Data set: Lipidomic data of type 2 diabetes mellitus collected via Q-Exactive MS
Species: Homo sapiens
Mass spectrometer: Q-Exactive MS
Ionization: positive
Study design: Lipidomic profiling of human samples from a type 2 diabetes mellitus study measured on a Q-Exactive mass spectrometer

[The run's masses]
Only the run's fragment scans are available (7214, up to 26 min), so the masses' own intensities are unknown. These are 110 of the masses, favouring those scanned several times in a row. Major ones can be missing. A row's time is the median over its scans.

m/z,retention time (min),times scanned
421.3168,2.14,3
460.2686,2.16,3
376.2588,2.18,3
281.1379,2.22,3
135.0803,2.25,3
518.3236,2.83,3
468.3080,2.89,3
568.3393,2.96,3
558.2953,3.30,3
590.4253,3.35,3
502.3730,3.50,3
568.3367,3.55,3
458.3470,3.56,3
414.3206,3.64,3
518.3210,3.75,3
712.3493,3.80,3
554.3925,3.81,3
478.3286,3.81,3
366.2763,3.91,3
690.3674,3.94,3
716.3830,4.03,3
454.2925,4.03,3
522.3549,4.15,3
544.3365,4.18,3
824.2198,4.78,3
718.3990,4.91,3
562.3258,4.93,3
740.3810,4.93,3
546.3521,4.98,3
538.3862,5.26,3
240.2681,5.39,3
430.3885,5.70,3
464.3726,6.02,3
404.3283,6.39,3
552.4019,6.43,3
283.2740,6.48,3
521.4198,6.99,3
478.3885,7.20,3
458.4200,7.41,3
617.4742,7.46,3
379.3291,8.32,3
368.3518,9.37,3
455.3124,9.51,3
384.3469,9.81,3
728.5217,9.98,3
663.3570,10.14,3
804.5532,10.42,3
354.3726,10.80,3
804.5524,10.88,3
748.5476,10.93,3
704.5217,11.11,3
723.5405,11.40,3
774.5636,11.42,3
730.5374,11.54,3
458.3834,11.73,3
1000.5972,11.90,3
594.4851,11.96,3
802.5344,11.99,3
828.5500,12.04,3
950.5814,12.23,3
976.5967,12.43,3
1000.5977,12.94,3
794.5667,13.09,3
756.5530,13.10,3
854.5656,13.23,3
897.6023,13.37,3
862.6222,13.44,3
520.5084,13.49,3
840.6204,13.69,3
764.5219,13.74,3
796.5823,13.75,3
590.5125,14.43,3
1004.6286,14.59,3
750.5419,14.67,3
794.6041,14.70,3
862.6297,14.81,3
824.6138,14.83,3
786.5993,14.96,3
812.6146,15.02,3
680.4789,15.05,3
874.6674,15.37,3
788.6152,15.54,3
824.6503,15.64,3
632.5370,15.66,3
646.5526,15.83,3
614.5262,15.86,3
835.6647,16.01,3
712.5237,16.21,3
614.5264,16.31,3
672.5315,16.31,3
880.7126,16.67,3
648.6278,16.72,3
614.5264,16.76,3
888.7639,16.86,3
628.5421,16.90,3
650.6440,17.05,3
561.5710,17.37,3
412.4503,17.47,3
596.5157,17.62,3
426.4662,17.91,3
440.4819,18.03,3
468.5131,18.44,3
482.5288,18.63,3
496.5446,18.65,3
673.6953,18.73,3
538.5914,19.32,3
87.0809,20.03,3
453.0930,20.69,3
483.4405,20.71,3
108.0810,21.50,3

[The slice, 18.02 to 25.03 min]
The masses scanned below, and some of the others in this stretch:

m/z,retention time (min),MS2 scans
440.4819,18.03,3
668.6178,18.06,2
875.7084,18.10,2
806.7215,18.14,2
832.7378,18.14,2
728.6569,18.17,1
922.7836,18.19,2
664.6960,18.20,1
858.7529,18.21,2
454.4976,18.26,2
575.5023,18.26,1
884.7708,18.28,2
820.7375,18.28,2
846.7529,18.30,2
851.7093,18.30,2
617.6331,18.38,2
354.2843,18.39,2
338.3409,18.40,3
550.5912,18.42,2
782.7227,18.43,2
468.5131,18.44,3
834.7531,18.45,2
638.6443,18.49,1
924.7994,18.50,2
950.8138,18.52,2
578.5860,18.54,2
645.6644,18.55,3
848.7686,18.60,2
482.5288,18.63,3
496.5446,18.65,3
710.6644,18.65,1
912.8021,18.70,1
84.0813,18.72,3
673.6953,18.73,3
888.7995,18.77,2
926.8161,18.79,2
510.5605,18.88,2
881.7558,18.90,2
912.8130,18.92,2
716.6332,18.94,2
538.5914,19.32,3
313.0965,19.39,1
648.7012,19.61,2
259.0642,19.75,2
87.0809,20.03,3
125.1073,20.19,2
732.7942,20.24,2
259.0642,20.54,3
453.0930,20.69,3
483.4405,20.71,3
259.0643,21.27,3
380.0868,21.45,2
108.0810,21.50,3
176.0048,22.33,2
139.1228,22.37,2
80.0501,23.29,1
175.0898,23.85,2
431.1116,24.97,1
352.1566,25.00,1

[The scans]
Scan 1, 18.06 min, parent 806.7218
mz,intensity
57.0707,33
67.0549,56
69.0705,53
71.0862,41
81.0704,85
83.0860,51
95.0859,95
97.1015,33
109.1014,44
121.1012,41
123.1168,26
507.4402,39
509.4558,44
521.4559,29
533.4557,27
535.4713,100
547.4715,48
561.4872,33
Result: Lipid: TG 47:2 (C50H92O6, [M+NH4]+).
Peak assignments: 57.0707 C4H9+; 67.0549 C5H7+; 69.0705 C5H9+; 71.0862 C5H11+; 81.0704 C6H9+; 83.0860 C6H11+; 95.0859 C7H11+; 97.1015 C7H13+; 109.1014 C8H13+; 121.1012 C9H13+; 123.1168 C9H15+; 507.4402 C32H59O4+; 509.4558 C32H61O4+; 521.4559 C33H61O4+; 533.4557 C34H61O4+; 535.4713 C34H63O4+; 547.4715 C35H63O4+; 561.4872 C36H65O4+

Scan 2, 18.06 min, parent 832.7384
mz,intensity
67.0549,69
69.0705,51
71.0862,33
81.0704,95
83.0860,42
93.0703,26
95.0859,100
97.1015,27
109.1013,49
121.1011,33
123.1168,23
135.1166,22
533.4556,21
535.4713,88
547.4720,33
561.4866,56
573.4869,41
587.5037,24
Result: Level 3: TG 49:3 | C52H94O6 | [M+NH4]+.
Peak assignments: 67.0549 C5H7+; 69.0705 C5H9+; 71.0862 C5H11+; 81.0704 C6H9+; 83.0860 C6H11+; 93.0703 C7H9+; 95.0859 C7H11+; 97.1015 C7H13+; 109.1013 C8H13+; 121.1011 C9H13+; 123.1168 C9H15+; 135.1166 C10H15+; 533.4556 C34H61O4+; 535.4713 C34H63O4+; 547.4720 C35H63O4+; 573.4869 C37H65O4+; 587.5037 C38H67O4+

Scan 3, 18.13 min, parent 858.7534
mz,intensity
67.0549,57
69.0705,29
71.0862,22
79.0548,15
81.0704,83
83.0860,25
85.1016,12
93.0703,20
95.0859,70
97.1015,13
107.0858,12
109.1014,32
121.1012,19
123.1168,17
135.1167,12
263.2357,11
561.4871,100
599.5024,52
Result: Level 3: TG 51:4 | C54H96O6 | [M+NH4]+.
Peak assignments: 67.0549 C5H7+; 69.0705 C5H9+; 71.0862 C5H11+; 79.0548 C6H7+; 81.0704 C6H9+; 83.0860 C6H11+; 85.1016 C6H13+; 93.0703 C7H9+; 95.0859 C7H11+; 97.1015 C7H13+; 107.0858 C8H11+; 109.1014 C8H13+; 121.1012 C9H13+; 123.1168 C9H15+; 135.1167 C10H15+; 561.4871 C36H65O4+; 599.5024 C39H67O4+

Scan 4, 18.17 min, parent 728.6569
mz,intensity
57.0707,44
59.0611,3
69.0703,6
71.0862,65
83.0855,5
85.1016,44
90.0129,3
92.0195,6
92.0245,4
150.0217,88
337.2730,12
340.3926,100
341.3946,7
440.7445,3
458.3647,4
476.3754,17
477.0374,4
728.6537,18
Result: Small ions: 85.1016 C6H13+, 71.0862 C5H11+, 69.0703 C5H9+.

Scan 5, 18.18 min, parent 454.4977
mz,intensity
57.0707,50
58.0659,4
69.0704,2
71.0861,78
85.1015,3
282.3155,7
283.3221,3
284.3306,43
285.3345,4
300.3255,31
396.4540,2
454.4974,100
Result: Composition C30H64NO+; not identified further. (p = 0.99).
Peak assignments: 57.0707 C4H9+; 58.0659 C3H8N+; 71.0861 C5H11+; 282.3155 C19H40N+; 300.3255 C19H42NO+; 454.4974 precursor

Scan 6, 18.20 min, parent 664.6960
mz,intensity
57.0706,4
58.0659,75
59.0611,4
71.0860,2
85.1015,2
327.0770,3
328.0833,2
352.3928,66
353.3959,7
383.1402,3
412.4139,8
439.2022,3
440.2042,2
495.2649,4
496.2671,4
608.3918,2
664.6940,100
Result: Composition C44H90NO2+; not identified further. (p = 0.93).
Peak assignments: 57.0706 C4H9+; 58.0659 C3H8N+; 664.6940 precursor

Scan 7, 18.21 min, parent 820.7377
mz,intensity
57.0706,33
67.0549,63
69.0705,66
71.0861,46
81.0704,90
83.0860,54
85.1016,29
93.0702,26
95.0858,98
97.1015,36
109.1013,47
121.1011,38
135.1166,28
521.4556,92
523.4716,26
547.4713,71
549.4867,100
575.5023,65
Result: [M+NH4]+ of TG 48:2, C51H94O6 (rule-based lipid annotation). Only the total of carbons and double bonds is known.
Peak assignments: 57.0706 C4H9+; 67.0549 C5H7+; 69.0705 C5H9+; 71.0861 C5H11+; 81.0704 C6H9+; 83.0860 C6H11+; 85.1016 C6H13+; 93.0702 C7H9+; 95.0858 C7H11+; 97.1015 C7H13+; 109.1013 C8H13+; 121.1011 C9H13+; 135.1166 C10H15+; 521.4556 C33H61O4+; 523.4716 C33H63O4+; 547.4713 C35H63O4+

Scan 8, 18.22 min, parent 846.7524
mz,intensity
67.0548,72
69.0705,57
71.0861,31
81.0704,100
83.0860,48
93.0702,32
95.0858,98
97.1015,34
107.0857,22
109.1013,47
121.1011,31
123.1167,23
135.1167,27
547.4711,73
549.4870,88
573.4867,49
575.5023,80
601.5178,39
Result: Lipid: TG 50:3 (C53H96O6, [M+NH4]+).
Peak assignments: 67.0548 C5H7+; 69.0705 C5H9+; 71.0861 C5H11+; 81.0704 C6H9+; 83.0860 C6H11+; 93.0702 C7H9+; 95.0858 C7H11+; 97.1015 C7H13+; 107.0857 C8H11+; 109.1013 C8H13+; 121.1011 C9H13+; 123.1167 C9H15+; 135.1167 C10H15+; 547.4711 C35H63O4+; 549.4870 C35H65O4+; 573.4867 C37H65O4+

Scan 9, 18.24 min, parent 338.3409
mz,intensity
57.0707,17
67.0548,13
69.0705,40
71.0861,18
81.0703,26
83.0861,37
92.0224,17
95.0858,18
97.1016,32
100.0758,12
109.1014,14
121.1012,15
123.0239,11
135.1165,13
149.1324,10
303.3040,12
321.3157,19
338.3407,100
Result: FA 22:1 amide, C22H43NO, [M+H]+ (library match). Class: fatty acid amide.
Peak assignments: 57.0707 C4H9+; 67.0548 C5H7+; 69.0705 C5H9+; 71.0861 C5H11+; 81.0703 C6H9+; 83.0861 C6H11+; 95.0858 C7H11+; 97.1016 C7H13+; 100.0758 C5H10NO+; 109.1014 C8H13+; 121.1012 C9H13+; 135.1165 C10H15+; 149.1324 C11H17+; 321.3157 C22H41O+; 338.3407 precursor

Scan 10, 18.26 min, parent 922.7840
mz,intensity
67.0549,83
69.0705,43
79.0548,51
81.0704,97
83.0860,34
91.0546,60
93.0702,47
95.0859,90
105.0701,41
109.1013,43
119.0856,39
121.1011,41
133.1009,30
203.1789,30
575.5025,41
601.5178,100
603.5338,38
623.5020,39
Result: triacylglycerol; TG 56:7; C59H100O6; [M+NH4]+. Sum composition; the individual chains are not resolved.
Peak assignments: 67.0549 C5H7+; 69.0705 C5H9+; 79.0548 C6H7+; 81.0704 C6H9+; 83.0860 C6H11+; 91.0546 C7H7+; 93.0702 C7H9+; 95.0859 C7H11+; 105.0701 C8H9+; 109.1013 C8H13+; 119.0856 C9H11+; 121.1011 C9H13+; 133.1009 C10H13+; 203.1789 C15H23+; 575.5025 C37H67O4+; 603.5338 C39H71O4+

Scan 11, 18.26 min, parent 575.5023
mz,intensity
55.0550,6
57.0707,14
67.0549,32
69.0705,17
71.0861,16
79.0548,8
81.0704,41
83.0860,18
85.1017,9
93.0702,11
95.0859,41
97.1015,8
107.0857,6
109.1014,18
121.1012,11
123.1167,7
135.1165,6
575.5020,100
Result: Composition C37H67O4+; not identified further. (p = 1.00). Class: Glycerolipids.
Peak assignments: 55.0550 C4H7+; 57.0707 C4H9+; 67.0549 C5H7+; 69.0705 C5H9+; 71.0861 C5H11+; 79.0548 C6H7+; 81.0704 C6H9+; 83.0860 C6H11+; 85.1017 C6H13+; 93.0702 C7H9+; 95.0859 C7H11+; 97.1015 C7H13+; 107.0857 C8H11+; 109.1014 C8H13+; 121.1012 C9H13+; 123.1167 C9H15+; 135.1165 C10H15+; 575.5020 precursor

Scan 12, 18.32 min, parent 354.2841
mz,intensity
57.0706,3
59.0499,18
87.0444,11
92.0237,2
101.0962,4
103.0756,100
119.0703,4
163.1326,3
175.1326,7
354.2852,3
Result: Likely formula C17H36O6 ([M+NH4]+, ion C17H40NO6+). (p = 0.95). Class: Organooxygen compounds.
Structure candidates for C17H36O6 [M+NH4]+, most likely first: CCCCOCCOCCOCOCCOCCOCCCC 42%; something else 58%
Peak assignments: 59.0499 C3H7O+; 87.0444 C4H7O2+; 103.0756 C5H11O2+; 175.1326 C9H19O3+; 354.2852 precursor

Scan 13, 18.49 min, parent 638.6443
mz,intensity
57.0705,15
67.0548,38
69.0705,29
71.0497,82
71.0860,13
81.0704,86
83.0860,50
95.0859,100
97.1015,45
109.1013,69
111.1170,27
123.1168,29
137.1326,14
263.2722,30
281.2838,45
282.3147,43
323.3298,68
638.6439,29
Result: Ion C41H84NO3+; neutral C41H83NO3, RDBE 1; structure open.
Peak assignments: 57.0705 C4H9+; 67.0548 C5H7+; 69.0705 C5H9+; 71.0497 C4H7O+; 71.0860 C5H11+; 81.0704 C6H9+; 83.0860 C6H11+; 95.0859 C7H11+; 97.1015 C7H13+; 109.1013 C8H13+; 111.1170 C8H15+; 123.1168 C9H15+; 137.1326 C10H17+; 281.2838 C19H37O+; 638.6439 precursor

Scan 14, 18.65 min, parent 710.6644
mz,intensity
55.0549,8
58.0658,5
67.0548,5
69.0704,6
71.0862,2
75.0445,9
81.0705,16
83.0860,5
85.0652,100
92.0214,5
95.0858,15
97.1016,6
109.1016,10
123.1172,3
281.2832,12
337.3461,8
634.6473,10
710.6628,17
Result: Best ion formula, uncertain: C44H88NO5+. (p = 0.76).
Peak assignments: 55.0549 C4H7+; 67.0548 C5H7+; 69.0704 C5H9+; 75.0445 C3H7O2+; 81.0705 C6H9+; 83.0860 C6H11+; 85.0652 C5H9O+; 95.0858 C7H11+; 97.1016 C7H13+; 109.1016 C8H13+; 337.3461 C23H45O+; 710.6628 precursor

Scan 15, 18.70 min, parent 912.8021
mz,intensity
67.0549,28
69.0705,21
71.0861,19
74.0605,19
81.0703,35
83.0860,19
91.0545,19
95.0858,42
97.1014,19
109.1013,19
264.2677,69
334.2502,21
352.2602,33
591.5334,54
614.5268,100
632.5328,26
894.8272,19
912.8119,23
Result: Composition C58H106NO6+; not identified further. (p = 0.99). Class: Glycerolipids.
Peak assignments: 67.0549 C5H7+; 69.0705 C5H9+; 71.0861 C5H11+; 81.0703 C6H9+; 83.0860 C6H11+; 91.0545 C7H7+; 95.0858 C7H11+; 97.1014 C7H13+; 109.1013 C8H13+; 334.2502 C21H34O3+•; 352.2602 C21H36O4+•; 614.5268 C40H70O4+•; 912.8119 precursor

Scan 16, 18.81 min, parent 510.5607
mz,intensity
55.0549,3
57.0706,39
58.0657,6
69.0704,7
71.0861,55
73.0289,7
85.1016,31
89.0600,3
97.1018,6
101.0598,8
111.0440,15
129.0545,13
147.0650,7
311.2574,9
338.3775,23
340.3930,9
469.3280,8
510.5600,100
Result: Best ion formula, uncertain: C34H72NO+. (p = 0.70).
Peak assignments: 55.0549 C4H7+; 57.0706 C4H9+; 58.0657 C3H8N+; 69.0704 C5H9+; 71.0861 C5H11+; 85.1016 C6H13+; 97.1018 C7H13+; 338.3775 C23H48N+; 510.5600 precursor

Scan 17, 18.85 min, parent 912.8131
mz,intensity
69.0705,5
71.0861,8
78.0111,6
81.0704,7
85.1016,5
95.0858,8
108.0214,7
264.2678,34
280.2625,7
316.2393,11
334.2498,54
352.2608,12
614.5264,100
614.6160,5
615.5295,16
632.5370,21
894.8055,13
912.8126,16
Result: Precursor loses H2O to 894.8055. Small ions: 95.0858 C7H11+, 81.0704 C6H9+, 71.0861 C5H11+, 69.0705 C5H9+.

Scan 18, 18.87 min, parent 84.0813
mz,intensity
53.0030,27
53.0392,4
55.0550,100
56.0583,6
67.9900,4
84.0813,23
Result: Best ion formula, uncertain: C5H10N+. (p = 0.85).
Peak assignments: 53.0392 C4H5+; 55.0550 C4H7+; 84.0813 precursor

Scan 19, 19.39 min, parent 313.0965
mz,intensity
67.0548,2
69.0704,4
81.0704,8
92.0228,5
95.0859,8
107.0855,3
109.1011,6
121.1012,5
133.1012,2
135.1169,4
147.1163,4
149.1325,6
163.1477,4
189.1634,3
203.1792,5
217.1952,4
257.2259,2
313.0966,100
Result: Small ions: 149.1325 C11H17+, 135.1169 C10H15+, 133.1012 C10H13+, 121.1012 C9H13+, 109.1011 C8H13+, 107.0855 C8H11+, 95.0859 C7H11+, 81.0704 C6H9+, 69.0704 C5H9+, 67.0548 C5H7+. Tentative formulas, best first: C12H17N4O4S+, score 0.11.

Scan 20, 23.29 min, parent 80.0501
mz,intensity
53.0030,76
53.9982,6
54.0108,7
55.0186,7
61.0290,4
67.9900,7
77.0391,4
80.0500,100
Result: No confident match or formula.

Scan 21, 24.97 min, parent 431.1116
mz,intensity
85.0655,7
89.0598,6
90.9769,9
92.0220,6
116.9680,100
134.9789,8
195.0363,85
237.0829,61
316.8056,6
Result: Small ions: 89.0598 C4H9O2+, 85.0655 C5H9O+.

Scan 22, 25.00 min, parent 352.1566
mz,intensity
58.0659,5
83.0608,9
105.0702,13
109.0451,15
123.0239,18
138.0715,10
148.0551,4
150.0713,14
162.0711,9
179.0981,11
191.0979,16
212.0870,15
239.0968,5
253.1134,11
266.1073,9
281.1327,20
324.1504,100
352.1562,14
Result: Small ions: 105.0702 C8H9+, 83.0608 C4H7N2+.

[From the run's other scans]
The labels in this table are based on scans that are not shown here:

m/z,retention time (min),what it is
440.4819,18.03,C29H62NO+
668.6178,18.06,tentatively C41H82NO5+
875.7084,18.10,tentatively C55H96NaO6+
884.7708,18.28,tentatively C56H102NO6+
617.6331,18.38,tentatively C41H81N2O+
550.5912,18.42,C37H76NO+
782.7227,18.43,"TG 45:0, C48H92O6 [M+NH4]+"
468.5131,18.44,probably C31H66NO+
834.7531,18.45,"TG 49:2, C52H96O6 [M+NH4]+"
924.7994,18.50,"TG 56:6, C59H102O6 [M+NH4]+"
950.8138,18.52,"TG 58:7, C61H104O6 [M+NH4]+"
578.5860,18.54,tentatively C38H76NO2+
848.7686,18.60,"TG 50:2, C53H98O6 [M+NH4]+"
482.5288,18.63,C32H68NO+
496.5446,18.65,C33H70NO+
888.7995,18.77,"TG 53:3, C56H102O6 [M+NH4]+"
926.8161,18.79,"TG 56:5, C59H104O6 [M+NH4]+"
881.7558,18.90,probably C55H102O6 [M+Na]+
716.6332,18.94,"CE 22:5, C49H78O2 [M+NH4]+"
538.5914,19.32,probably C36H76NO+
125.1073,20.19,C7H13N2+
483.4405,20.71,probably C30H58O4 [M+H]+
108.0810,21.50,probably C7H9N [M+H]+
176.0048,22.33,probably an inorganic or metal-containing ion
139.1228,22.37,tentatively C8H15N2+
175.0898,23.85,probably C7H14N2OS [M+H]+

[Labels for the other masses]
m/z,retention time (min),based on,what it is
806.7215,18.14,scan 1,"TG 47:2, C50H92O6 [M+NH4]+"
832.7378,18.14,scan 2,"TG 49:3, C52H94O6 [M+NH4]+"
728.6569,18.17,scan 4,unknown
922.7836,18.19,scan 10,"TG 56:7, C59H100O6 [M+NH4]+"
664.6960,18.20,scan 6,C44H90NO2+
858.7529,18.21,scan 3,"TG 51:4, C54H96O6 [M+NH4]+"
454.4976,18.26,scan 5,C30H64NO+
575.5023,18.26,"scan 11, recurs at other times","C37H67O4+ (perhaps background, or a peak's tail)"
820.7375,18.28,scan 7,"TG 48:2, C51H94O6 [M+NH4]+"
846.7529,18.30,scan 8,"TG 50:3, C53H96O6 [M+NH4]+"
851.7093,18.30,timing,probably [M+Na]+ of the molecule that gives 846.7529 (TG 50:3)
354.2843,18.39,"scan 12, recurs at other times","probably C17H36O6 [M+NH4]+ (perhaps background, or a peak's tail)"
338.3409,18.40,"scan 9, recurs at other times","putatively FA 22:1 amide, C22H43NO [M+H]+, usually a lab contaminant (perhaps background, or a peak's tail)"
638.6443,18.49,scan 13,C41H84NO3+
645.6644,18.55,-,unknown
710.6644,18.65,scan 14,tentatively C44H88NO5+
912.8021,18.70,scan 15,C58H106NO6+
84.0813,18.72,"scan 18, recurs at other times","tentatively C5H10N+ (perhaps background, or a peak's tail)"
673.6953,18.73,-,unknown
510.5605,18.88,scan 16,tentatively C34H72NO+
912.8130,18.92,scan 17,unknown
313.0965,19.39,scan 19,unknown
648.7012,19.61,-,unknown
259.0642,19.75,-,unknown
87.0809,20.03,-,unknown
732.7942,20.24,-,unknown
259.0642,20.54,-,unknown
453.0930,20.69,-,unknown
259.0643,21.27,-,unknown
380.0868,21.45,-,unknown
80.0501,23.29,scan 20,unknown
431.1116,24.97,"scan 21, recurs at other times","unknown (perhaps background, or a peak's tail)"
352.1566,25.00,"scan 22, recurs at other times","unknown (perhaps background, or a peak's tail)"

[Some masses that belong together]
- At 18.30 min, 2 masses probably come from one molecule, TG 50:3 (C53H96O6): 846.7529 [M+NH4]+ and 851.7093 [M+Na]+.